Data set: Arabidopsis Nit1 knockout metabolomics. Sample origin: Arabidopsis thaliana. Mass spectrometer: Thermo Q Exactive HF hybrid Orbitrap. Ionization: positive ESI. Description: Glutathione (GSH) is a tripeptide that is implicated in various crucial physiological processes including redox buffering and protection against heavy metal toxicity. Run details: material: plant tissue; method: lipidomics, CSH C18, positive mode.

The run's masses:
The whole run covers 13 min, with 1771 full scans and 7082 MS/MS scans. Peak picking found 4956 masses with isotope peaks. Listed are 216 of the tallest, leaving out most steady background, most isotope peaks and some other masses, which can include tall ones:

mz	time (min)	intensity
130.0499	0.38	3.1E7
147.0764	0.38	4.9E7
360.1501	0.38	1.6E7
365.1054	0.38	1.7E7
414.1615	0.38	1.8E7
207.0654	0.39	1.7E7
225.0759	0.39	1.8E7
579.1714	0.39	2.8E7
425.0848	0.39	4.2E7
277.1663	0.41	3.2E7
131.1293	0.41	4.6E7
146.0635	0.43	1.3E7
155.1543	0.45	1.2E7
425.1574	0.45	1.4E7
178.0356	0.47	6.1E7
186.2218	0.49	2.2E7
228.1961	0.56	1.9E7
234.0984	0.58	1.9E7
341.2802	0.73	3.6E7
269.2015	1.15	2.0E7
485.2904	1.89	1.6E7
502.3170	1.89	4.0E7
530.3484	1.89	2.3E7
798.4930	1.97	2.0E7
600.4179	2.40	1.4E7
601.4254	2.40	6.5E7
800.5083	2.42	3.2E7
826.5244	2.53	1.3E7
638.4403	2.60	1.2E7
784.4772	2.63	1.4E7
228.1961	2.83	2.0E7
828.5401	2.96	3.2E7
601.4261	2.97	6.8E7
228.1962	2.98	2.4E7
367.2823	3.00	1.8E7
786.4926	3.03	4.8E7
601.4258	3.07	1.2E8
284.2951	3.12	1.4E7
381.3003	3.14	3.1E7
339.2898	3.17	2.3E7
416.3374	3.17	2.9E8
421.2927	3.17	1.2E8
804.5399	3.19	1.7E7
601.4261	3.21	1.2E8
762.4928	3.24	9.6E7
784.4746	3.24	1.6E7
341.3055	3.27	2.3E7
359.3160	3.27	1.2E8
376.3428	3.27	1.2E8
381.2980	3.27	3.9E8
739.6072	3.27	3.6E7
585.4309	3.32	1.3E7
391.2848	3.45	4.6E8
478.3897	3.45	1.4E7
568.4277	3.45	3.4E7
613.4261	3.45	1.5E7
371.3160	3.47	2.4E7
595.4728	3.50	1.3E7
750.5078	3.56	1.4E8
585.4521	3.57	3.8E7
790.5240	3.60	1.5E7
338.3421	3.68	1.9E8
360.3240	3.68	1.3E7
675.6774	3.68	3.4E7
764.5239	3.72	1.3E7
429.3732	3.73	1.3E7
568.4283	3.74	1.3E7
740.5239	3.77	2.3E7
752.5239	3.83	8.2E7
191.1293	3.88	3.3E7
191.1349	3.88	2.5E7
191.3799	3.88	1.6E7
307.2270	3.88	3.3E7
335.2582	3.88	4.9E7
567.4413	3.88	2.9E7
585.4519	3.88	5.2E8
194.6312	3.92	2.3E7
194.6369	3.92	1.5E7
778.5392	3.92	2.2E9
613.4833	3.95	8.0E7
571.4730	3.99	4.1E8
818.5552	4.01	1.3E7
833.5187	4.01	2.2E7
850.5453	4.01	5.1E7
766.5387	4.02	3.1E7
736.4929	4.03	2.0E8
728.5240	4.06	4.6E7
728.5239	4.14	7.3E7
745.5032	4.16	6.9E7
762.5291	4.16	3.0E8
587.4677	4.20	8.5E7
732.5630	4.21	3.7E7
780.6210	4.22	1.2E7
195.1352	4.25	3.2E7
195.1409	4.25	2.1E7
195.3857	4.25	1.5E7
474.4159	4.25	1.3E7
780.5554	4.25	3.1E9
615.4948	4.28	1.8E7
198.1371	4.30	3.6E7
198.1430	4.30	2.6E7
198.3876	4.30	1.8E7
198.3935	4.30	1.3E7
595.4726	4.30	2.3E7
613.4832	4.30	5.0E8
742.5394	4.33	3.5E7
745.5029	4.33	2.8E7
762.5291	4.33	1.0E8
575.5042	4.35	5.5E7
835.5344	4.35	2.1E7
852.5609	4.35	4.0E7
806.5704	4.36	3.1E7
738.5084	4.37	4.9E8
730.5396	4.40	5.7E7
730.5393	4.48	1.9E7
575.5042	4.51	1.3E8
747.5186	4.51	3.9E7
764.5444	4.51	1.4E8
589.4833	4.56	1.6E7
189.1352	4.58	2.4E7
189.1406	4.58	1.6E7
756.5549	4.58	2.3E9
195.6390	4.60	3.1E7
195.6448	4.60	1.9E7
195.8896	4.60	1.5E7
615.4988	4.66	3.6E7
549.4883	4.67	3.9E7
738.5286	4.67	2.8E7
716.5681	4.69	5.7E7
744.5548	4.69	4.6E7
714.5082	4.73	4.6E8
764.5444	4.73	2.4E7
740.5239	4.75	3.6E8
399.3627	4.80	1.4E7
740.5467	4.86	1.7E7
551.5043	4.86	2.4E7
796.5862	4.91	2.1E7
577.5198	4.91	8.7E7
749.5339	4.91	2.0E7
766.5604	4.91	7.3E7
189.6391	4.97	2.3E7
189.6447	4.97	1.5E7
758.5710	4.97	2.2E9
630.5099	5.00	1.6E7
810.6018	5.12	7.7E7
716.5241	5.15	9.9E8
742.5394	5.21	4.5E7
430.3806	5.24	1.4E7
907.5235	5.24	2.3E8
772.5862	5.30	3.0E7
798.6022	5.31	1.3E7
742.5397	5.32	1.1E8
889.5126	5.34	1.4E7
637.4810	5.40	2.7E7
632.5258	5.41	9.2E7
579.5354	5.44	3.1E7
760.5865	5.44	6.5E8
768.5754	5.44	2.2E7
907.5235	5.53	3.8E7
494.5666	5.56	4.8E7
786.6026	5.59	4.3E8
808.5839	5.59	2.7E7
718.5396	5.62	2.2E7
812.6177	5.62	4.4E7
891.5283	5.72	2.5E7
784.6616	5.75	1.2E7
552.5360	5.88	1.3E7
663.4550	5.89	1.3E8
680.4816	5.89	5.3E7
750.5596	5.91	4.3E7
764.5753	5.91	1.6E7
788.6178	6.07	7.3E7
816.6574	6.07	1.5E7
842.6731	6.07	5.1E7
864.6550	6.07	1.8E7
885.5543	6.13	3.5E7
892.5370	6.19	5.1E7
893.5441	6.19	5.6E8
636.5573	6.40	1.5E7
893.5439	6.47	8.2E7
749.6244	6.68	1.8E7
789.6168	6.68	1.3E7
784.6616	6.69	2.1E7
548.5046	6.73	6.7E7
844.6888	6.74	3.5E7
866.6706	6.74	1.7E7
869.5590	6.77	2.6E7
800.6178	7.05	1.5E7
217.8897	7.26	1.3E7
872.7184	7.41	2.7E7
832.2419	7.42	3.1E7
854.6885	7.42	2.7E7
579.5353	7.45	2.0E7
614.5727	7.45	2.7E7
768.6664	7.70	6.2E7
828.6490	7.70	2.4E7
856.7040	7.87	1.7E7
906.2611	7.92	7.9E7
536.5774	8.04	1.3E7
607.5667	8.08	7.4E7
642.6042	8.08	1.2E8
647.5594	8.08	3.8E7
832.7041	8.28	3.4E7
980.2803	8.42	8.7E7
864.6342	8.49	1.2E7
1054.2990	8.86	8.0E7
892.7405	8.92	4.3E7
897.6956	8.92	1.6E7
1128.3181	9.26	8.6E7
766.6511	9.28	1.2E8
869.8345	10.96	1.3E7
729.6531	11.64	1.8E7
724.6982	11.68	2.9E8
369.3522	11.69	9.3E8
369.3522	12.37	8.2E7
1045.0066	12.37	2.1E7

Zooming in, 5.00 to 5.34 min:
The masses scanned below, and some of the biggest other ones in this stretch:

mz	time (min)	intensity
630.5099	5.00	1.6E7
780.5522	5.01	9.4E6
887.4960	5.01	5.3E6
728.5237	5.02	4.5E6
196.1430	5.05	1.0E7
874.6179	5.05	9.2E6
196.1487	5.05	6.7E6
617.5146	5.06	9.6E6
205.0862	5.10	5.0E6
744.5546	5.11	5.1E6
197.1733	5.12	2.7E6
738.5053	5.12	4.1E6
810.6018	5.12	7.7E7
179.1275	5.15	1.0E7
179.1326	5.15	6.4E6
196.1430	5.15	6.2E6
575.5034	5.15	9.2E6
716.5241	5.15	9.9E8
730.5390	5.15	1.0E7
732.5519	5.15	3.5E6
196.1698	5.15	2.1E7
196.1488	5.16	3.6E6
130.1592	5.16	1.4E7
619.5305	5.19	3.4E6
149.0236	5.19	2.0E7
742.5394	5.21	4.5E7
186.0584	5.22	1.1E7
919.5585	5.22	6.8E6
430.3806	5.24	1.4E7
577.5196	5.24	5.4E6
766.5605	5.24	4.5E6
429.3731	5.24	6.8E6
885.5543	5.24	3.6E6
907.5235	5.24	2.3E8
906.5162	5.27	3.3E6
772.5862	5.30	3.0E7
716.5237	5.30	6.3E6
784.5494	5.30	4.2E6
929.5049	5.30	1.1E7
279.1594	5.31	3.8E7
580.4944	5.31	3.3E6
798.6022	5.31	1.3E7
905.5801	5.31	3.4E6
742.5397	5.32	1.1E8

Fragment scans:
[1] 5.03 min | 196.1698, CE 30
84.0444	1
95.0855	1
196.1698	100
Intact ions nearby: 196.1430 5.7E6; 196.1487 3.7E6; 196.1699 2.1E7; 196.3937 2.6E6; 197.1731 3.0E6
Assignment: Ion formula C12H22NO+; adduct and structure open.
Peak assignments:
- m/z 196.1698 C12H22NO+ (precursor)
- m/z 95.0855 C7H11+
- m/z 84.0444 C4H6NO+

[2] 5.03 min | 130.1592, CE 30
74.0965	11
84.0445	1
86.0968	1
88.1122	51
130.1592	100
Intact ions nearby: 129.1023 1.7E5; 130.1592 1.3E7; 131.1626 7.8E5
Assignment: Ion formula C8H20N+; adduct and structure open. Likely class: Organonitrogen compounds.
Peak assignments:
- m/z 130.1592 C8H20N+ (precursor)
- m/z 88.1122 C5H14N+
- m/z 74.0965 C4H12N+

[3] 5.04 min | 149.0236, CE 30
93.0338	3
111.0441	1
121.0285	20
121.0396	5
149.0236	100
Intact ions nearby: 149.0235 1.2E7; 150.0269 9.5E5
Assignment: Ion formula C8H5O3+; adduct and structure open.
Peak assignments:
- m/z 149.0236 C8H5O3+ (precursor)
- m/z 121.0285 C7H5O2+
- m/z 93.0338 C6H5O+

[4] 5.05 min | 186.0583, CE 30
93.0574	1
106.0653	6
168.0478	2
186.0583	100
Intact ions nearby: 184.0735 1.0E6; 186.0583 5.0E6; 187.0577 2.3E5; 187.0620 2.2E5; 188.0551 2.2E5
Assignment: Tentative composition C8H12NO2S+. This spectrum alone may not be enough to confirm it.
Peak assignments:
- m/z 186.0583 C8H12NO2S+ (precursor)
- m/z 168.0478 C8H10NOS+
- m/z 106.0653 C7H8N+
- m/z 93.0574 C6H7N+•

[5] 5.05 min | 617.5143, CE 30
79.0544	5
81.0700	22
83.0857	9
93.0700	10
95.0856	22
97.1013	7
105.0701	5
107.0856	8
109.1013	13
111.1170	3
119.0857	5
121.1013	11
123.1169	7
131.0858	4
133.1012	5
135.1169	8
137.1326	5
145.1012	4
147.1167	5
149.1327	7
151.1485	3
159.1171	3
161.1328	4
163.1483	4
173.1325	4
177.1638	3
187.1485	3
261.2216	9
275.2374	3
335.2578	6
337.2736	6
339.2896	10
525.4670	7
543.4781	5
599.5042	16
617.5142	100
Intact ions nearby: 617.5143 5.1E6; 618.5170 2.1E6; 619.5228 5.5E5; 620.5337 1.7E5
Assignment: Tentative composition C39H69O5+.
Peak assignments:
- m/z 617.5142 C39H69O5+ (precursor)
- m/z 599.5042 C39H67O4+
- m/z 543.4781 C36H63O3+
- m/z 525.4670 C36H61O2+
- m/z 339.2896 C21H39O3+
- m/z 337.2736 C21H37O3+
- m/z 335.2578 C21H35O3+
- m/z 275.2374 C19H31O+
- m/z 261.2216 C18H29O+
- m/z 187.1485 C14H19+
- m/z 177.1638 C13H21+
- m/z 173.1325 C13H17+
- m/z 163.1483 C12H19+
- m/z 161.1328 C12H17+
- m/z 159.1171 C12H15+
- m/z 151.1485 C11H19+
- m/z 149.1327 C11H17+
- m/z 147.1167 C11H15+
- m/z 145.1012 C11H13+
- m/z 137.1326 C10H17+
- m/z 135.1169 C10H15+
- m/z 133.1012 C10H13+
- m/z 131.0858 C10H11+
- m/z 123.1169 C9H15+
- m/z 121.1013 C9H13+
- m/z 119.0857 C9H11+
- m/z 111.1170 C8H15+
- m/z 109.1013 C8H13+
- m/z 107.0856 C8H11+
- m/z 105.0701 C8H9+
- m/z 97.1013 C7H13+
- m/z 95.0856 C7H11+
- m/z 93.0700 C7H9+
- m/z 83.0857 C6H11+
- m/z 81.0700 C6H9+
- m/z 79.0544 C6H7+

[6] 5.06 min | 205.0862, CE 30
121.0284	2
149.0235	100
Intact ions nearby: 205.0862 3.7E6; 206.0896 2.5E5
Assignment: Ion formula C12H13O3+; adduct and structure open.
Peak assignments:
- m/z 149.0235 C8H5O3+

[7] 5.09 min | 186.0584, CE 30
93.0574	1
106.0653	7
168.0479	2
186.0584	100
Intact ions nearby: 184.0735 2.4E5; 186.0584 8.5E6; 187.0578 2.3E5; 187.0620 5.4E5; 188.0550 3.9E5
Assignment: Tentative composition C8H12NO2S+. This spectrum alone may not be enough to confirm it.
Peak assignments:
- m/z 186.0584 C8H12NO2S+ (precursor)
- m/z 168.0479 C8H10NOS+
- m/z 106.0653 C7H8N+
- m/z 93.0574 C6H7N+•

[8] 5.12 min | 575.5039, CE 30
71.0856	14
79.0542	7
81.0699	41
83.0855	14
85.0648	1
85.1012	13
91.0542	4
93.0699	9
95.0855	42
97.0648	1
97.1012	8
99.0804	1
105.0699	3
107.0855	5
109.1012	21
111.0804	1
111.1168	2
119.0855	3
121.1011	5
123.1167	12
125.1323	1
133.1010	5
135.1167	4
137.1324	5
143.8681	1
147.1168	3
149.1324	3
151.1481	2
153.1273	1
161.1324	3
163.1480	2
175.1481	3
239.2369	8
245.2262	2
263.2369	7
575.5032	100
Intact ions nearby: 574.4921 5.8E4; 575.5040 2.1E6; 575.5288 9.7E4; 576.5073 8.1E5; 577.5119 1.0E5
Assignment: Tentative composition C37H67O4+. This spectrum alone may not be enough to confirm it.
Peak assignments:
- m/z 575.5032 C37H67O4+ (precursor)
- m/z 263.2369 C18H31O+
- m/z 245.2262 C18H29+
- m/z 239.2369 C16H31O+
- m/z 175.1481 C13H19+
- m/z 163.1480 C12H19+
- m/z 161.1324 C12H17+
- m/z 151.1481 C11H19+
- m/z 149.1324 C11H17+
- m/z 147.1168 C11H15+
- m/z 137.1324 C10H17+
- m/z 135.1167 C10H15+
- m/z 133.1010 C10H13+
- m/z 123.1167 C9H15+
- m/z 121.1011 C9H13+
- m/z 119.0855 C9H11+
- m/z 111.1168 C8H15+
- m/z 109.1012 C8H13+
- m/z 107.0855 C8H11+
- m/z 105.0699 C8H9+
- m/z 97.1012 C7H13+
- m/z 95.0855 C7H11+
- m/z 93.0699 C7H9+
- m/z 91.0542 C7H7+
- m/z 85.1012 C6H13+
- m/z 83.0855 C6H11+
- m/z 81.0699 C6H9+
- m/z 79.0542 C6H7+
- m/z 71.0856 C5H11+

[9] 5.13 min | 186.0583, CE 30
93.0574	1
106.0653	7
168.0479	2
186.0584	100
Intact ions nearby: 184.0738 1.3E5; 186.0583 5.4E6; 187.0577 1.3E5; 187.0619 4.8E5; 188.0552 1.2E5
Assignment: Tentative composition C8H12NO2S+. This spectrum alone may not be enough to confirm it.
Peak assignments:
- m/z 186.0584 C8H12NO2S+ (precursor)
- m/z 168.0479 C8H10NOS+
- m/z 106.0653 C7H8N+
- m/z 93.0574 C6H7N+•

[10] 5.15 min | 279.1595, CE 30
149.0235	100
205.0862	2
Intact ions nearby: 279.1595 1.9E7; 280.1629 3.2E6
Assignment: [M+H]+ of C16H22O4; a weak lead is Dibutyl phthalate, CCCCOC(=O)c1ccccc1C(=O)OCCCC or something close to it. Likely class: Benzene and substituted derivatives.
Peak assignments:
- m/z 149.0235 C8H5O3+
Candidates for C16H22O4 [M+H]+, with the chance of each:
- Dibutyl phthalate, CCCCOC(=O)c1ccccc1C(=O)OCCCC: 48%
- Diisobutyl phthalate, CC(C)COC(=O)c1ccccc1C(=O)OCC(C)C: 7%
- Octyl hydrogen phthalate, CCCCCCCCOC(=O)c1ccccc1C(=O)O: 5%
- MEHP, CCCCC(CC)COC(=O)c1ccccc1C(=O)O: 4%
- not listed: 36%

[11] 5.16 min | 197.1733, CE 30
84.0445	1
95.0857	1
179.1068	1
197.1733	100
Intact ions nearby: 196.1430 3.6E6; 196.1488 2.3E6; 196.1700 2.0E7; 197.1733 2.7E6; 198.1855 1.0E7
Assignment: Ion formula C12H22NO+; adduct and structure open. The selected precursor is its M+1 isotope peak.

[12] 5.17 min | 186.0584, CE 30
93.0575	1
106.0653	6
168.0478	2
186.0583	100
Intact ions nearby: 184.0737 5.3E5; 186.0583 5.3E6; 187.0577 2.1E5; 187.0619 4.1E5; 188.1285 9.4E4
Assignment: Tentative composition C8H12NO2S+. This spectrum alone may not be enough to confirm it.
Peak assignments:
- m/z 186.0583 C8H12NO2S+ (precursor)
- m/z 168.0478 C8H10NOS+
- m/z 106.0653 C7H8N+
- m/z 93.0575 C6H7N+•

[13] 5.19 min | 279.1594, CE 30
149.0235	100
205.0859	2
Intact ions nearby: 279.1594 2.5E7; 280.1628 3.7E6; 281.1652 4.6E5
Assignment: [M+H]+ of C16H22O4; a weak lead is Dibutyl phthalate, CCCCOC(=O)c1ccccc1C(=O)OCCCC or something close to it. Likely class: Benzene and substituted derivatives.
Peak assignments:
- m/z 149.0235 C8H5O3+
Candidates for C16H22O4 [M+H]+, with the chance of each:
- Dibutyl phthalate, CCCCOC(=O)c1ccccc1C(=O)OCCCC: 48%
- Diisobutyl phthalate, CC(C)COC(=O)c1ccccc1C(=O)OCC(C)C: 7%
- Octyl hydrogen phthalate, CCCCCCCCOC(=O)c1ccccc1C(=O)O: 5%
- MEHP, CCCCC(CC)COC(=O)c1ccccc1C(=O)O: 4%
- not listed: 36%

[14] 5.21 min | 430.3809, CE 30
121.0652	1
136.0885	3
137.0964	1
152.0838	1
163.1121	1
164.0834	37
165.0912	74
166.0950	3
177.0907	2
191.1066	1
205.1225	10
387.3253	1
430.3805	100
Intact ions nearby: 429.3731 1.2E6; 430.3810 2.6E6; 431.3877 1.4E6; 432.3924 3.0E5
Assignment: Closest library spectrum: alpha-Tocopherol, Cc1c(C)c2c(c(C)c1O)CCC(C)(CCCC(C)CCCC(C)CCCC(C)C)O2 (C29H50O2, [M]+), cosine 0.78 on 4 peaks; too weak to name it. Low-mass fragments fit 165.0912 C10H13O2+.

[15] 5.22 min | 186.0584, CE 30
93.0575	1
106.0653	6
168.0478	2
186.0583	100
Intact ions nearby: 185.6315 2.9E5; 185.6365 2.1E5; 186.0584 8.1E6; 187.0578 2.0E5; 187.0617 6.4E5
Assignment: Tentative composition C8H12NO2S+. This spectrum alone may not be enough to confirm it.
Peak assignments:
- m/z 186.0583 C8H12NO2S+ (precursor)
- m/z 168.0478 C8H10NOS+
- m/z 106.0653 C7H8N+
- m/z 93.0575 C6H7N+•

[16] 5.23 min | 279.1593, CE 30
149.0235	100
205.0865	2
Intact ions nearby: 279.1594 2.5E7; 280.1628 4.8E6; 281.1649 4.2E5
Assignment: [M+H]+ of C16H22O4; a weak lead is Dibutyl phthalate, CCCCOC(=O)c1ccccc1C(=O)OCCCC or something close to it.
Peak assignments:
- m/z 149.0235 C8H5O3+
Candidates for C16H22O4 [M+H]+, with the chance of each:
- Dibutyl phthalate, CCCCOC(=O)c1ccccc1C(=O)OCCCC: 47%
- Diisobutyl phthalate, CC(C)COC(=O)c1ccccc1C(=O)OCC(C)C: 7%
- Octyl hydrogen phthalate, CCCCCCCCOC(=O)c1ccccc1C(=O)O: 6%
- MEHP, CCCCC(CC)COC(=O)c1ccccc1C(=O)O: 4%
- not listed: 36%

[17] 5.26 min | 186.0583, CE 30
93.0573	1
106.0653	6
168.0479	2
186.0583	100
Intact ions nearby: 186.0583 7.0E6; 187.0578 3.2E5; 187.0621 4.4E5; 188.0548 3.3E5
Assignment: Tentative composition C8H12NO2S+. This spectrum alone may not be enough to confirm it.
Peak assignments:
- m/z 186.0583 C8H12NO2S+ (precursor)
- m/z 168.0479 C8H10NOS+
- m/z 106.0653 C7H8N+
- m/z 93.0573 C6H7N+•

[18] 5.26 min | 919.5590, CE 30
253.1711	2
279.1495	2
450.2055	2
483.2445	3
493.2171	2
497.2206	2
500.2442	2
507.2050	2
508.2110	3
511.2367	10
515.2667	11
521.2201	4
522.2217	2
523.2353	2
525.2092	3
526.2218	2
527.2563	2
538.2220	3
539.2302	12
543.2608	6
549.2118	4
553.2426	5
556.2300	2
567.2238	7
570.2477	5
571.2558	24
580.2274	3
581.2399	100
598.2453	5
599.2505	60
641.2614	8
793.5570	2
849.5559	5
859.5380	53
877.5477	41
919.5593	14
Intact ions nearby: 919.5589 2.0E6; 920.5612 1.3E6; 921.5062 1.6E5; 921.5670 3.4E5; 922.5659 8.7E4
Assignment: Tentative composition C55H75N4O8+.
Peak assignments:
- m/z 919.5593 C55H75N4O8+ (precursor)
- m/z 877.5477 C53H73N4O7+
- m/z 859.5380 C53H71N4O6+
- m/z 641.2614 C35H37N4O8+
- m/z 599.2505 C33H35N4O7+
- m/z 598.2453 C35H36NO8+
- m/z 581.2399 C33H33N4O6+
- m/z 571.2558 C32H35N4O6+
- m/z 567.2238 C32H31N4O6+
- m/z 543.2608 C31H35N4O5+
- m/z 539.2302 C31H31N4O5+
- m/z 515.2667 C30H35N4O4+

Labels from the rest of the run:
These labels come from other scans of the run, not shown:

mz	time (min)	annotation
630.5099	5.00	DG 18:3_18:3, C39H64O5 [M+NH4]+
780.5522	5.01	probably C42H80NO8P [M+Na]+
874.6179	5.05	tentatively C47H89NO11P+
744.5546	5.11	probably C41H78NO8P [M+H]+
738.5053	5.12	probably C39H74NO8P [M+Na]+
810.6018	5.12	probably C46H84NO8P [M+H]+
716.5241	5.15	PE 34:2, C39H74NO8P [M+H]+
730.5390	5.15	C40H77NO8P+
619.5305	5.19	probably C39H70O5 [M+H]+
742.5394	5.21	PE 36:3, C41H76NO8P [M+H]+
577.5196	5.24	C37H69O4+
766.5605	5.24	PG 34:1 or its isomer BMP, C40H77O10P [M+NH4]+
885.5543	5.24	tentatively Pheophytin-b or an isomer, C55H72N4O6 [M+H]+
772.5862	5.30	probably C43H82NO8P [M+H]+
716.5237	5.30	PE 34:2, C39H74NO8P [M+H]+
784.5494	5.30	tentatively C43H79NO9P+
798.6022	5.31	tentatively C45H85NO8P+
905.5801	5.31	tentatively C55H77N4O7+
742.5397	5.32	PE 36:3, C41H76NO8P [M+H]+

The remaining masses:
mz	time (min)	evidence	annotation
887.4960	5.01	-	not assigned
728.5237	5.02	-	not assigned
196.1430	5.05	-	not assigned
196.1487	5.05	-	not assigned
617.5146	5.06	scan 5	tentatively C39H69O5+
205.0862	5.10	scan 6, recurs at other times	C12H13O3+ (perhaps background, or a peak's tail)
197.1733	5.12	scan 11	perhaps an isotope peak of C12H22NO+
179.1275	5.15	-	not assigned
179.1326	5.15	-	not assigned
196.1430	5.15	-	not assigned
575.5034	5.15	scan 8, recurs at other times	tentatively C37H67O4+ (perhaps background, or a peak's tail)
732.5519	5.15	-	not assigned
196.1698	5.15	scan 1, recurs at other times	C12H22NO+ (perhaps background, or a peak's tail)
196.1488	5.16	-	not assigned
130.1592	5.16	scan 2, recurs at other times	C8H20N+ (perhaps background, or a peak's tail)
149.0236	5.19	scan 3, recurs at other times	C8H5O3+ (perhaps background, or a peak's tail)
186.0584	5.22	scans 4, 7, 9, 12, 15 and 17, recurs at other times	tentatively C8H12NO2S+ (perhaps background, or a peak's tail)
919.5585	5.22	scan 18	tentatively C55H75N4O8+
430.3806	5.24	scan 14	not assigned
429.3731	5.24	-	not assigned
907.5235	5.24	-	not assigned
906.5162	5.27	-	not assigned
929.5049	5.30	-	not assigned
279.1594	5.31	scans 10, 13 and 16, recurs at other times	tentatively Dibutyl phthalate or an isomer, C16H22O4 [M+H]+, usually a lab contaminant (perhaps background, or a peak's tail)
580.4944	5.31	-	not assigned